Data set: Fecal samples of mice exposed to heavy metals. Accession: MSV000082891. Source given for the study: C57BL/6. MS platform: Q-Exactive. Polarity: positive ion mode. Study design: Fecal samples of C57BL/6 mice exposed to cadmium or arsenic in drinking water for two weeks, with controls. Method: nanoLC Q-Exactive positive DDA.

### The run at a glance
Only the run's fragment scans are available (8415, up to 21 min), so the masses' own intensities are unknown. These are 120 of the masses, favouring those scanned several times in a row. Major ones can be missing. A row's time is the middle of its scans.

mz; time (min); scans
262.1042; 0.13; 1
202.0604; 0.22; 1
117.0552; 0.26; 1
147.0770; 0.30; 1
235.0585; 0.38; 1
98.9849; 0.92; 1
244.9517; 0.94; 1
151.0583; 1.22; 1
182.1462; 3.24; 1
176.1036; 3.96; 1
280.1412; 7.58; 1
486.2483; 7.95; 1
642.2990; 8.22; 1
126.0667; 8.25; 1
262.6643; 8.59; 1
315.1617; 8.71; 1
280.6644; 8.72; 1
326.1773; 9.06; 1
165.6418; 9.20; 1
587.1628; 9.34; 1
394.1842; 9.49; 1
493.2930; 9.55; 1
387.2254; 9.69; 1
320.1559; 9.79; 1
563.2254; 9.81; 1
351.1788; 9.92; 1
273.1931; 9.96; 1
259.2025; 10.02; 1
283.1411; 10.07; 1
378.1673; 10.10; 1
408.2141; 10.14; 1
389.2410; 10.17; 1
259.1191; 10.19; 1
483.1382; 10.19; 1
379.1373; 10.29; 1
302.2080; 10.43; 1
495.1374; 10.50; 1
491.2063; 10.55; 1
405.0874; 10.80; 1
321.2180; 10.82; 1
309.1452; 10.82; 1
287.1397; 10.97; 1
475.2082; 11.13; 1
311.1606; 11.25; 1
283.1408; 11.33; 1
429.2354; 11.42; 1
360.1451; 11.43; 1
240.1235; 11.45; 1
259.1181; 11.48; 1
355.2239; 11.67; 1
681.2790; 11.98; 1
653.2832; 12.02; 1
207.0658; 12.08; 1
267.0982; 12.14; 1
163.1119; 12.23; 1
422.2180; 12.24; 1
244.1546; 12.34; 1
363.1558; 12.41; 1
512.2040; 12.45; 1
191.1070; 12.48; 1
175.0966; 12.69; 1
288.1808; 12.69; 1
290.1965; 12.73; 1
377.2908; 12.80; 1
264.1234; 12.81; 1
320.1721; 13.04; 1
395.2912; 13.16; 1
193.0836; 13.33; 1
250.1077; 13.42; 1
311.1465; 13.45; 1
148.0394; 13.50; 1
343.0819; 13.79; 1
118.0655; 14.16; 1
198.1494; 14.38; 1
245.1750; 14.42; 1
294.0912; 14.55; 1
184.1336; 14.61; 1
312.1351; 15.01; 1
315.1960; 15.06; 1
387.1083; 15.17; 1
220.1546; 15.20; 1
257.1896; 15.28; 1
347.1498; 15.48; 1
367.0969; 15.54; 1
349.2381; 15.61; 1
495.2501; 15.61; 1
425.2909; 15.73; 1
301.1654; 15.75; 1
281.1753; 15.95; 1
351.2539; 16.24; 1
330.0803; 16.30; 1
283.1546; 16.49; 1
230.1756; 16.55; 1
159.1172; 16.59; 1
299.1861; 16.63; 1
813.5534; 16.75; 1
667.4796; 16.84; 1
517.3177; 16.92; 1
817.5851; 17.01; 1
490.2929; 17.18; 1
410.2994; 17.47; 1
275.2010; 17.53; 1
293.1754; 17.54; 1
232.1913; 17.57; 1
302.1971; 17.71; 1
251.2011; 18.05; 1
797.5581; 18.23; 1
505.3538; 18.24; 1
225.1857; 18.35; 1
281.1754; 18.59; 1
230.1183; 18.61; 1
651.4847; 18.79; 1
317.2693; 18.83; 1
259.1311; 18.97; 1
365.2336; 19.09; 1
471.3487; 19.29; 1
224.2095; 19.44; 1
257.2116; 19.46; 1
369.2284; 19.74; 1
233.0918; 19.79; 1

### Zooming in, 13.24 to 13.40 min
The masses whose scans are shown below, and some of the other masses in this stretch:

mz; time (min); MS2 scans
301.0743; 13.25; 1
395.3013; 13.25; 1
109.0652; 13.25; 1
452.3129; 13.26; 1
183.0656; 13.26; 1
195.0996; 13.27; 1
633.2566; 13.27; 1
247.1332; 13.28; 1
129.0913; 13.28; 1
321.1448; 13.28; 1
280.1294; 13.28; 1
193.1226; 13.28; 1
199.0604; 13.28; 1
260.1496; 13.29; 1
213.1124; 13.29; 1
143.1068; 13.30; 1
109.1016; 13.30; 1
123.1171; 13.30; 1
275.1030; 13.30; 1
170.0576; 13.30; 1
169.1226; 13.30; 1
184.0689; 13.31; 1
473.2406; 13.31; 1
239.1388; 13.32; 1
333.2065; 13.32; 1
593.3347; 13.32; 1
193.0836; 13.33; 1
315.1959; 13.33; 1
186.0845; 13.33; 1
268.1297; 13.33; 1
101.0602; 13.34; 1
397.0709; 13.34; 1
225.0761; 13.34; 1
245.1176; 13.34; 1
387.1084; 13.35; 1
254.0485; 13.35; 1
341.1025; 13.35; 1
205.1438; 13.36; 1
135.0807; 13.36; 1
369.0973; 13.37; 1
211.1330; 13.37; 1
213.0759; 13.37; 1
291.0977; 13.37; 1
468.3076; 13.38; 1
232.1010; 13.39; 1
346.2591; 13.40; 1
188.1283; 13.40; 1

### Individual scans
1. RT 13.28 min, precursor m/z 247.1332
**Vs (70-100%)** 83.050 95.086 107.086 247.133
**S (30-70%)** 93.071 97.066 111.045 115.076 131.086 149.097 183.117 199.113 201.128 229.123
The ion is C15H19O3+.
Peaks:
  83.050 = C5H7O+
  93.071 = C7H9+
  95.086 = C7H11+
  97.066 = C6H9O+
  107.086 = C8H11+
  111.045 = C6H7O2+
  115.076 = C6H11O2+
  131.086 = C10H11+
  149.097 = C10H13O+ (loss of C5H6O2)
  183.117 = C14H15+ (loss of CH2O2 + H2O)
  199.113 = C14H15O+ (loss of CH4O2)
  201.128 = C14H17O+ (loss of CH2O2)
  229.123 = C15H17O2+ (loss of H2O)
  247.133 = C15H19O3+ precursor

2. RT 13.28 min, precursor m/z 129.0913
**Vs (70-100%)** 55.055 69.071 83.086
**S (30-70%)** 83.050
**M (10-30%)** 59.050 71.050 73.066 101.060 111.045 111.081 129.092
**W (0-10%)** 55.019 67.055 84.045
Ion C7H13O2+, likely [M+H]+ of C7H12O2; structure open.
Peaks:
  55.019 = C3H3O+ (loss of C4H10O)
  55.055 = C4H7+ (loss of C3H6O2)
  59.050 = C3H7O+ (loss of C4H6O)
  67.055 = C5H7+ (loss of C2H6O2)
  69.071 = C5H9+ (loss of C2H4O2)
  71.050 = C4H7O+ (loss of C3H6O)
  73.066 = C4H9O+ (loss of C3H4O)
  83.050 = C5H7O+ (loss of C2H6O)
  83.086 = C6H11+ (loss of CH2O2)
  101.060 = C5H9O2+ (loss of C2H4)
  111.081 = C7H11O+ (loss of H2O)
  129.092 = C7H13O2+ precursor

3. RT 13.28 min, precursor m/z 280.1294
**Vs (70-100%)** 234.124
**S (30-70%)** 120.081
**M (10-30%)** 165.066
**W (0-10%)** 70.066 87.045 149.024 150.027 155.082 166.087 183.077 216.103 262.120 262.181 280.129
Best ion formula, uncertain: C13H18N3O4+.
Peaks:
  70.066 = C4H8N+
  120.081 = C8H10N+
  149.024 = C8H5O3+
  165.066 = C8H9N2O2+
  166.087 = C9H12NO2+
  183.077 = C8H11N2O3+ (loss of C5H7NO)
  234.124 = C12H16N3O2+ (loss of CH2O2)
  262.120 = C13H16N3O3+ (loss of H2O)
  280.129 = C13H18N3O4+ precursor
Candidates for C13H17N3O4 [M+H]+, with the chance of each:
  Cc1nn(C)c(=O)c(C(=O)N2CCCC2C(=O)O)c1C, p=0.30
  none of these, p=0.70

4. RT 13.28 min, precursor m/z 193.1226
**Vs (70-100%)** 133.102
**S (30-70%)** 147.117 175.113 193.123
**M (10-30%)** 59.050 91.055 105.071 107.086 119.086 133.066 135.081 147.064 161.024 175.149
The ion is C12H17O2+.
Peaks:
  59.050 = C3H7O+
  91.055 = C7H7+
  105.071 = C8H9+ (loss of C4H8O2)
  107.086 = C8H11+ (loss of C4H6O2)
  119.086 = C9H11+ (loss of C3H6O2)
  133.066 = C9H9O+ (loss of C3H8O)
  133.102 = C10H13+ (loss of C2H4O2)
  135.081 = C9H11O+ (loss of C3H6O)
  147.117 = C11H15+ (loss of CH2O2)
  175.113 = C12H15O+ (loss of H2O)
  193.123 = C12H17O2+ precursor

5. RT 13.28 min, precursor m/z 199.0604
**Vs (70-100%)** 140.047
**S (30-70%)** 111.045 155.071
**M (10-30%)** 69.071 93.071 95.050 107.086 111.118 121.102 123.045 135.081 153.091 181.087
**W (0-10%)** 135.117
Ion C9H11O5+, likely [M+H]+ of C9H10O5; structure open.
Peaks:
  69.071 = C5H9+
  93.071 = C7H9+
  95.050 = C6H7O+
  111.045 = C6H7O2+ (loss of C3H4O3)
  123.045 = C7H7O2+ (loss of C2H4O3)
  140.047 = C7H8O3+•
  155.071 = C8H11O3+ (loss of CO2)
Candidates for C9H10O5 [M+H]+, with the chance of each:
  Syringic acid, COc1cc(C(=O)O)cc(OC)c1O, p=0.28
  3-Hydroxy-4,5-dimethoxybenzoic acid, COc1cc(C(=O)O)cc(O)c1OC, p=0.13
  none of these, p=0.59

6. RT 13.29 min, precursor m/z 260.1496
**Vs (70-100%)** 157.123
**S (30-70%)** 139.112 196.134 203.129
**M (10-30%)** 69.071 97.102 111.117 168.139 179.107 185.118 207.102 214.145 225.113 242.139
The ion is C12H22NO5+. Likely class: Carboxylic acids and derivatives.
Peaks:
  69.071 = C5H9+
  97.102 = C7H13+
  111.117 = C8H15+
  139.112 = C9H15O+
  157.123 = C9H17O2+
  168.139 = C10H18NO+ (loss of C2H4O4)
  179.107 = C11H15O2+
  185.118 = C10H17O3+ (loss of C2H5NO2)
  196.134 = C11H18NO2+ (loss of CH2O2 + H2O)
  203.129 = C10H19O4+ (loss of C2H3NO)
  207.102 = C12H15O3+ (loss of 2 H2O + NH3)
  214.145 = C11H20NO3+ (loss of CH2O2)
  225.113 = C12H17O4+ (loss of H2O + NH3)
  242.139 = C12H20NO4+ (loss of H2O)

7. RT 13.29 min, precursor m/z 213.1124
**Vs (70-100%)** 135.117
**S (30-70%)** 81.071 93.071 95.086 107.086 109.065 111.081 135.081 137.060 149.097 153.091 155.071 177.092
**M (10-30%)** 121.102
The ion is C11H17O4+.
Peaks:
  81.071 = C6H9+
  93.071 = C7H9+
  95.086 = C7H11+
  107.086 = C8H11+
  109.065 = C7H9O+
  111.081 = C7H11O+
  121.102 = C9H13+ (loss of C2H4O4)
  135.081 = C9H11O+ (loss of C2H6O3)
  135.117 = C10H15+ (loss of CH2O4)
  137.060 = C8H9O2+ (loss of C3H8O2)
  149.097 = C10H13O+ (loss of CH2O2 + H2O)
  153.091 = C9H13O2+ (loss of C2H4O2)
  155.071 = C8H11O3+ (loss of C3H6O)
  177.092 = C11H13O2+ (loss of 2 H2O)

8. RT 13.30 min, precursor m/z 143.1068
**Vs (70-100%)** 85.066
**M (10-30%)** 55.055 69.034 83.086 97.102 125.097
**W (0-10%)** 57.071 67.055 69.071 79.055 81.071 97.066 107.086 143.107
Ion C8H15O2+, likely [M+H]+ of C8H14O2; structure open.
Peaks:
  55.055 = C4H7+ (loss of C4H8O2)
  57.071 = C4H9+ (loss of C4H6O2)
  67.055 = C5H7+ (loss of C3H8O2)
  69.034 = C4H5O+ (loss of C4H10O)
  69.071 = C5H9+ (loss of C3H6O2)
  81.071 = C6H9+ (loss of C2H6O2)
  83.086 = C6H11+ (loss of C2H4O2)
  85.066 = C5H9O+ (loss of C3H6O)
  97.066 = C6H9O+ (loss of C2H6O)
  97.102 = C7H13+ (loss of CH2O2)
  107.086 = C8H11+ (loss of 2 H2O)
  125.097 = C8H13O+ (loss of H2O)
  143.107 = C8H15O2+ precursor

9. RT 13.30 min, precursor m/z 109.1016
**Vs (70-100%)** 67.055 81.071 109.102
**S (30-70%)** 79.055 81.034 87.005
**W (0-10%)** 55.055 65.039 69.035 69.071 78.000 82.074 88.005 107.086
The ion is C8H13+.
Peaks:
  55.055 = C4H7+ (loss of C4H6)
  65.039 = C5H5+ (loss of C3H8)
  67.055 = C5H7+ (loss of C3H6)
  69.071 = C5H9+ (loss of C3H4)
  79.055 = C6H7+ (loss of C2H6)
  81.071 = C6H9+ (loss of C2H4)
  109.102 = C8H13+ precursor

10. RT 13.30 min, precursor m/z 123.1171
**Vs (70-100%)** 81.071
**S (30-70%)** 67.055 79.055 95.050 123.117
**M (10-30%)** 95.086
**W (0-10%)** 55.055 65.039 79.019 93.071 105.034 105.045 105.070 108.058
The ion is C9H15+. May be an in-source fragment.
Peaks:
  55.055 = C4H7+ (loss of C5H8)
  67.055 = C5H7+ (loss of C4H8)
  79.055 = C6H7+ (loss of C3H8)
  81.071 = C6H9+ (loss of C3H6)
  95.086 = C7H11+ (loss of C2H4)
  123.117 = C9H15+ precursor

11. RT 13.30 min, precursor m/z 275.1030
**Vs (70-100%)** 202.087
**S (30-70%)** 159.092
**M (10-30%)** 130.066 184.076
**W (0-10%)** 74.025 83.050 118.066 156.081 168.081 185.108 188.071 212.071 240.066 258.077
Ion C14H15N2O4+, likely [M+H]+ of C14H14N2O4; structure open.
Peaks:
  74.025 = C2H4NO2+
  130.066 = C9H8N+
  156.081 = C11H10N+
  159.092 = C10H11N2+
  168.081 = C12H10N+
  184.076 = C12H10NO+ (loss of C2H5NO3)
  185.108 = C12H13N2+ (loss of C2H2O4)
  188.071 = C11H10NO2+ (loss of C3H5NO2)
  202.087 = C12H12NO2+ (loss of C2H3NO2)
  240.066 = C14H10NO3+ (loss of H2O + NH3)
  258.077 = C14H12NO4+ (loss of NH3)
Candidates for C14H14N2O4 [M+H]+, with the chance of each:
  CC1(C(=O)O)NC(C(=O)O)Cc2c1[nH]c1ccccc21, p=0.31
  O=C(O)CC1NC(C(=O)O)Cc2c1[nH]c1ccccc21 (in silico), p=0.09
  3-(1H-indol-3-yl)-2-(2-oxopropanoylamino)propanoic acid, CC(=O)C(=O)NC(Cc1c[nH]c2ccccc12)C(=O)O (in silico), p=0.03
  none of these, p=0.57

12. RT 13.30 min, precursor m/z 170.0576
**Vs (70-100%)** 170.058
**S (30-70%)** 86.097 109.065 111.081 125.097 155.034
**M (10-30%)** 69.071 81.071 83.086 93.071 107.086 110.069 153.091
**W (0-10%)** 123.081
By mass alone: 109.065 C7H9O+, 93.071 C7H9+, 86.097 C5H12N+. Possible markers: 86.097 (leucine or isoleucine immonium). Formula: undetermined. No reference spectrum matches.

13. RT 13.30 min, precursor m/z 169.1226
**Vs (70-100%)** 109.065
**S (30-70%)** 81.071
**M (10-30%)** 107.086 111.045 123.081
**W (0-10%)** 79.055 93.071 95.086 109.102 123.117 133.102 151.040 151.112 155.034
The ion is C10H17O2+.
Peaks:
  79.055 = C6H7+ (loss of C4H10O2)
  81.071 = C6H9+ (loss of C4H8O2)
  93.071 = C7H9+ (loss of C3H8O2)
  95.086 = C7H11+ (loss of C3H6O2)
  107.086 = C8H11+ (loss of C2H6O2)
  109.065 = C7H9O+ (loss of C3H8O)
  109.102 = C8H13+ (loss of C2H4O2)
  111.045 = C6H7O2+ (loss of C4H10)
  123.081 = C8H11O+ (loss of C2H6O)
  123.117 = C9H15+ (loss of CH2O2)
  133.102 = C10H13+ (loss of 2 H2O)
  151.112 = C10H15O+ (loss of H2O)

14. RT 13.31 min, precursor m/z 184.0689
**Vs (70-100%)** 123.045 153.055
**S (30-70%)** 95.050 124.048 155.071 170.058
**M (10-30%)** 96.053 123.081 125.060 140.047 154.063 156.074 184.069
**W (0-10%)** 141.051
Ion C9H11O4+, likely [M+H]+ of C9H10O4; structure open. The selected precursor is its M+1 isotope peak.

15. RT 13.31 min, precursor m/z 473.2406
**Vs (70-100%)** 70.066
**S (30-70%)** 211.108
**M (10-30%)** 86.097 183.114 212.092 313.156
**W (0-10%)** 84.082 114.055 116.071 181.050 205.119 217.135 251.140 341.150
Ion C24H33N4O6+, likely [M+H]+ of C24H32N4O6; structure open.
Peaks:
  70.066 = C4H8N+
  84.082 = C5H10N+
  86.097 = C5H12N+
  114.055 = C5H8NO2+
  116.071 = C5H10NO2+
  181.050 = C9H9O4+
  183.114 = C9H15N2O2+
  205.119 = C8H17N2O4+
  211.108 = C10H15N2O3+
  212.092 = C10H14NO4+
  217.135 = C13H17N2O+
  251.140 = C13H19N2O3+
  313.156 = C18H21N2O3+

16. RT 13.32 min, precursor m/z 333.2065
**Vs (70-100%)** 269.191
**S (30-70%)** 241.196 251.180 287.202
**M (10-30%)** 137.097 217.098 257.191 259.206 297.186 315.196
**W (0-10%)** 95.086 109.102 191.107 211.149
Ion C20H29O4+, likely [M+H]+ of C20H28O4; structure open.
Peaks:
  95.086 = C7H11+
  109.102 = C8H13+
  137.097 = C9H13O+
  191.107 = C12H15O2+
  211.149 = C16H19+
  241.196 = C18H25+ (loss of C2H4O4)
  251.180 = C19H23+
  257.191 = C18H25O+ (loss of C2H4O3)
  259.206 = C18H27O+ (loss of C2H2O3)
  269.191 = C19H25O+ (loss of CH2O2 + H2O)
  287.202 = C19H27O2+ (loss of CH2O2)
  297.186 = C20H25O2+ (loss of 2 H2O)
  315.196 = C20H27O3+ (loss of H2O)

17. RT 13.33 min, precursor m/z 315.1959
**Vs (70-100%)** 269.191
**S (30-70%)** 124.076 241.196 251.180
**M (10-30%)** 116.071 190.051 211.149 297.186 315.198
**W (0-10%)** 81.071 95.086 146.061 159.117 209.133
The ion is C20H27O3+. Likely class: Prenol lipids.
Peaks:
  81.071 = C6H9+
  95.086 = C7H11+
  159.117 = C12H15+
  209.133 = C16H17+
  211.149 = C16H19+
  241.196 = C18H25+ (loss of C2H2O3)
  251.180 = C19H23+ (loss of CH2O2 + H2O)
  269.191 = C19H25O+ (loss of CH2O2)
  297.186 = C20H25O2+ (loss of H2O)
  315.198 = C20H27O3+ precursor

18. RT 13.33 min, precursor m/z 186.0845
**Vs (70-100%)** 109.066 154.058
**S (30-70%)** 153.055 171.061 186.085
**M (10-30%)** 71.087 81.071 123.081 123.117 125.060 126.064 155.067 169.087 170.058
Mass differences fit CH4O to 154.058, C2H4O2 to 126.064. By mass alone: 123.081 C8H11O+, 109.066 C7H9O+. Formula: undetermined. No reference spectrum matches.

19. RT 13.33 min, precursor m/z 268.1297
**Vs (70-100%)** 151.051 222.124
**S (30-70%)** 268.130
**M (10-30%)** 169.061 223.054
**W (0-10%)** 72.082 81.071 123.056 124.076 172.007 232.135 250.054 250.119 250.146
Ion C12H18N3O4+, likely [M+H]+ of C12H17N3O4; structure open. Likely class: Carboxylic acids and derivatives.
Peaks:
  72.082 = C4H10N+
  124.076 = C7H10NO+
  151.051 = C7H7N2O2+
  169.061 = C7H9N2O3+ (loss of C5H9NO)
  222.124 = C11H16N3O2+ (loss of CH2O2)
  268.130 = C12H18N3O4+ precursor

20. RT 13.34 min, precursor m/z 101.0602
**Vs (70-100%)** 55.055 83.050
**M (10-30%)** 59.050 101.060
Ion C5H9O2+, likely [M+H]+ of C5H8O2; structure open. Likely class: Lactones.
Peaks:
  55.055 = C4H7+ (loss of CH2O2)
  59.050 = C3H7O+ (loss of C2H2O)
  83.050 = C5H7O+ (loss of H2O)
  101.060 = C5H9O2+ precursor
Candidates for C5H8O2 [M+H]+, with the chance of each:
  5-valerolactone, O=C1CCCCO1, p=0.47
  pent-2-enoic acid, CCC=CC(=O)O, p=0.09
  4-ethyloxetan-2-one, CCC1CC(=O)O1, p=0.05
  none of these, p=0.39

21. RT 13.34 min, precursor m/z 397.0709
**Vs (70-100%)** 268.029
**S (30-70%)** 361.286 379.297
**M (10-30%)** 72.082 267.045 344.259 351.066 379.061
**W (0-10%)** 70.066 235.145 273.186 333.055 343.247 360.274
Mass differences fit H2O to 379.061, CH2O2 to 351.066, C5H7NO3 to 268.029. By mass alone: 72.082 C4H10N+, 70.066 C4H8N+. Formula: undetermined. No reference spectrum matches.

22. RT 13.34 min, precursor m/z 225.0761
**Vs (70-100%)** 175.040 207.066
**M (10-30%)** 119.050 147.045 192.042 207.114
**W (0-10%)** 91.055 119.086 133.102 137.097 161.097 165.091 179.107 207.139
Tentative: Sinapic acid (C11H12O5, [M+H]+), C(=CC(=O)O)c1cc(OC)c(O)c(OC)c1, or a close isomer.
Peaks:
  91.055 = C7H7+
  119.050 = C8H7O+
  147.045 = C9H7O2+ (loss of C2H6O3)
  175.040 = C10H7O3+
  192.042 = C10H8O4+•
  207.066 = C11H11O4+ (loss of H2O)

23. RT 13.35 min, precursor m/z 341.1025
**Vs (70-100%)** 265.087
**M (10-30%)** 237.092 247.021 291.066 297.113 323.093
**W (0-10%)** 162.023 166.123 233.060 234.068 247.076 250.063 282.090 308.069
Ion C19H17O6+, likely [M+H]+ of C19H16O6; structure open.
Peaks:
  233.060 = C16H9O2+
  237.092 = C16H13O2+
  247.076 = C17H11O2+ (loss of C2H6O4)
  265.087 = C17H13O3+ (loss of C2H4O3)
  291.066 = C18H11O4+
  297.113 = C18H17O4+ (loss of CO2)
  323.093 = C19H15O5+ (loss of H2O)

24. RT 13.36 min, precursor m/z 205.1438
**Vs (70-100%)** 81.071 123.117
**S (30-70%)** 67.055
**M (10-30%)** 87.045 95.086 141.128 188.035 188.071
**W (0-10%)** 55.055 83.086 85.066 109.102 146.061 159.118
Ion C10H21O4+, likely [M+H]+ of C10H20O4; structure open.
Peaks:
  55.055 = C4H7+
  67.055 = C5H7+
  81.071 = C6H9+
  83.086 = C6H11+
  85.066 = C5H9O+
  87.045 = C4H7O2+
  95.086 = C7H11+
  109.102 = C8H13+
  123.117 = C9H15+
  141.128 = C9H17O+ (loss of CH2O2 + H2O)
Candidates for C10H20O4 [M+H]+, with the chance of each:
  2,10-dihydroxydecanoic acid, O=C(O)C(O)CCCCCCCCO, p=0.16
  none of these, p=0.84

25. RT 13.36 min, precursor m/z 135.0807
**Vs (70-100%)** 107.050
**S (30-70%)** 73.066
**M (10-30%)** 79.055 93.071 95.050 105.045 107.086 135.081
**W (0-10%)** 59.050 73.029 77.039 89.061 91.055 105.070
The ion is C9H11O+.
Peaks:
  59.050 = C3H7O+ (loss of C6H4)
  77.039 = C6H5+ (loss of C3H6O)
  79.055 = C6H7+ (loss of C3H4O)
  91.055 = C7H7+ (loss of C2H4O)
  93.071 = C7H9+ (loss of C2H2O)
  95.050 = C6H7O+ (loss of C3H4)
  107.050 = C7H7O+ (loss of C2H4)
  107.086 = C8H11+ (loss of CO)
  135.081 = C9H11O+ precursor

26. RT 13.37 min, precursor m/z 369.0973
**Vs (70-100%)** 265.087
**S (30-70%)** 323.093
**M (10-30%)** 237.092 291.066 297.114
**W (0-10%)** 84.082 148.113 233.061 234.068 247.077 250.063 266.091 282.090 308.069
Best ion formula, uncertain: C20H17O7+.
Peaks:
  233.061 = C16H9O2+
  237.092 = C16H13O2+
  247.077 = C17H11O2+
  265.087 = C17H13O3+
  291.066 = C18H11O4+ (loss of C2H6O3)
  297.114 = C18H17O4+ (loss of C2O3)
  323.093 = C19H15O5+ (loss of CH2O2)
Candidates for C20H18O8 [M+H-H2O]+, with the chance of each:
  DCA-CC, COc1cc(C2Oc3c(OC)cc(C=CC(=O)O)cc3C2C(=O)O)ccc1O, p=0.09
  COc1cc(C=C2C(=O)OC(c3ccc(O)c(OC)c3)C2C(=O)O)ccc1O, p=0.07
  Dehydrodiferulic dilactone, COc1cc(C2OC(=O)C3C(c4ccc(O)c(OC)c4)OC(=O)C23)ccc1O, p=0.07
  COc1cc(C=C(C(=O)O)C(=Cc2ccc(O)c(OC)c2)C(=O)O)ccc1O, p=0.03
  none of these, p=0.74

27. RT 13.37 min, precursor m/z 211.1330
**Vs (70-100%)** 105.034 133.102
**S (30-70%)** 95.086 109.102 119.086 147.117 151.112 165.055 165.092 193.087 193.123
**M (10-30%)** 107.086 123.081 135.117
The ion is C12H19O3+.
Peaks:
  95.086 = C7H11+
  105.034 = C7H5O+
  107.086 = C8H11+
  109.102 = C8H13+
  119.086 = C9H11+ (loss of C3H8O3)
  123.081 = C8H11O+ (loss of C4H8O2)
  133.102 = C10H13+ (loss of C2H6O3)
  135.117 = C10H15+ (loss of C2H4O3)
  147.117 = C11H15+ (loss of CH2O2 + H2O)
  151.112 = C10H15O+ (loss of C2H4O2)
  165.092 = C10H13O2+ (loss of C2H6O)
  193.123 = C12H17O2+ (loss of H2O)

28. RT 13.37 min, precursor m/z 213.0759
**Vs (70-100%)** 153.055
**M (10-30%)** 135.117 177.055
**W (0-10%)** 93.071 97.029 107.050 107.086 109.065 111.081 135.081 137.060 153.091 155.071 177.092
Ion C10H13O5+, likely [M+H]+ of C10H12O5; structure open.
Peaks:
  93.071 = C7H9+
  97.029 = C5H5O2+
  107.050 = C7H7O+
  107.086 = C8H11+
  109.065 = C7H9O+
  111.081 = C7H11O+
  135.081 = C9H11O+ (loss of CH2O4)
  137.060 = C8H9O2+ (loss of C2H4O3)
  153.055 = C8H9O3+ (loss of C2H4O2)
  155.071 = C8H11O3+ (loss of C2H2O2)
  177.055 = C10H9O3+ (loss of 2 H2O)

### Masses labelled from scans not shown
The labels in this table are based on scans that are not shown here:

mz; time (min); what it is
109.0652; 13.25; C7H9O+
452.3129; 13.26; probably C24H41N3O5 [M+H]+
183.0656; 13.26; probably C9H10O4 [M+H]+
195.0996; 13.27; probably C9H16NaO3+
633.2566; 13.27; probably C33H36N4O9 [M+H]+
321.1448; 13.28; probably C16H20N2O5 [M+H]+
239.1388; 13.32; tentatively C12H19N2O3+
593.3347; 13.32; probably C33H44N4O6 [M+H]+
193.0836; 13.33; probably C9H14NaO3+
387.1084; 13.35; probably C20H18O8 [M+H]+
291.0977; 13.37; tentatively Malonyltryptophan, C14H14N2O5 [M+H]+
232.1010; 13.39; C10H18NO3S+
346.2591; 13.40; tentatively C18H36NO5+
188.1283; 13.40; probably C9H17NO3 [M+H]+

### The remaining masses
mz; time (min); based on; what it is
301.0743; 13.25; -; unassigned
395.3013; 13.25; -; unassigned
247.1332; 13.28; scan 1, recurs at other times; C15H19O3+ (perhaps background, or a peak's tail)
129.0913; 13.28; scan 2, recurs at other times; probably C7H12O2 [M+H]+ (perhaps background, or a peak's tail)
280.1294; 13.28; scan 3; tentatively C13H18N3O4+
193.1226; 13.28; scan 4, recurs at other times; C12H17O2+ (perhaps background, or a peak's tail)
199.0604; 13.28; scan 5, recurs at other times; probably C9H10O5 [M+H]+ (perhaps background, or a peak's tail)
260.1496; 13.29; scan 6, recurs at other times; C12H22NO5+ (perhaps background, or a peak's tail)
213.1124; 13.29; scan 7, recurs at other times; C11H17O4+ (perhaps background, or a peak's tail)
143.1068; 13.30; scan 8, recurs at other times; probably C8H14O2 [M+H]+ (perhaps background, or a peak's tail)
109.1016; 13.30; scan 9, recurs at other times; C8H13+ (perhaps background, or a peak's tail)
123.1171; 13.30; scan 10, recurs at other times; C9H15+ (perhaps background, or a peak's tail)
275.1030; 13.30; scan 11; probably C14H14N2O4 [M+H]+
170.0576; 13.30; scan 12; unassigned
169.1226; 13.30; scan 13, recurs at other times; C10H17O2+ (perhaps background, or a peak's tail)
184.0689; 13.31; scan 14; perhaps an isotope peak of C9H11O4+
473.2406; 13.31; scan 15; probably C24H32N4O6 [M+H]+
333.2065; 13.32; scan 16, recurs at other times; probably C20H28O4 [M+H]+ (perhaps background, or a peak's tail)
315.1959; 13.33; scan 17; C20H27O3+
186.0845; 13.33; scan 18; unassigned
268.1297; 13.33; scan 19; probably C12H17N3O4 [M+H]+
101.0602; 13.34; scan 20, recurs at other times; probably C5H8O2 [M+H]+ (perhaps background, or a peak's tail)
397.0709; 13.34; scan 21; unassigned
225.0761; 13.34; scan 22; tentatively Sinapic acid or an isomer, C11H12O5 [M+H]+
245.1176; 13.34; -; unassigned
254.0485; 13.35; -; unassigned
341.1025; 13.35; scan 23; probably C19H16O6 [M+H]+
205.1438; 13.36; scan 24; probably C10H20O4 [M+H]+
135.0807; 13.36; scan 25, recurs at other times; C9H11O+ (perhaps background, or a peak's tail)
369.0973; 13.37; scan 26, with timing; probably [M+H-H2O]+ of the molecule that gives 387.1084 (C20H18O8)
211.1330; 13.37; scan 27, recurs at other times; C12H19O3+ (perhaps background, or a peak's tail)
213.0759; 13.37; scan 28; probably C10H12O5 [M+H]+
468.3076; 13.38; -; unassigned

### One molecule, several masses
- At 13.35 min, 2 masses probably come from one molecule, C20H18O8: 387.1084 [M+H]+ and 369.0973 [M+H-H2O]+.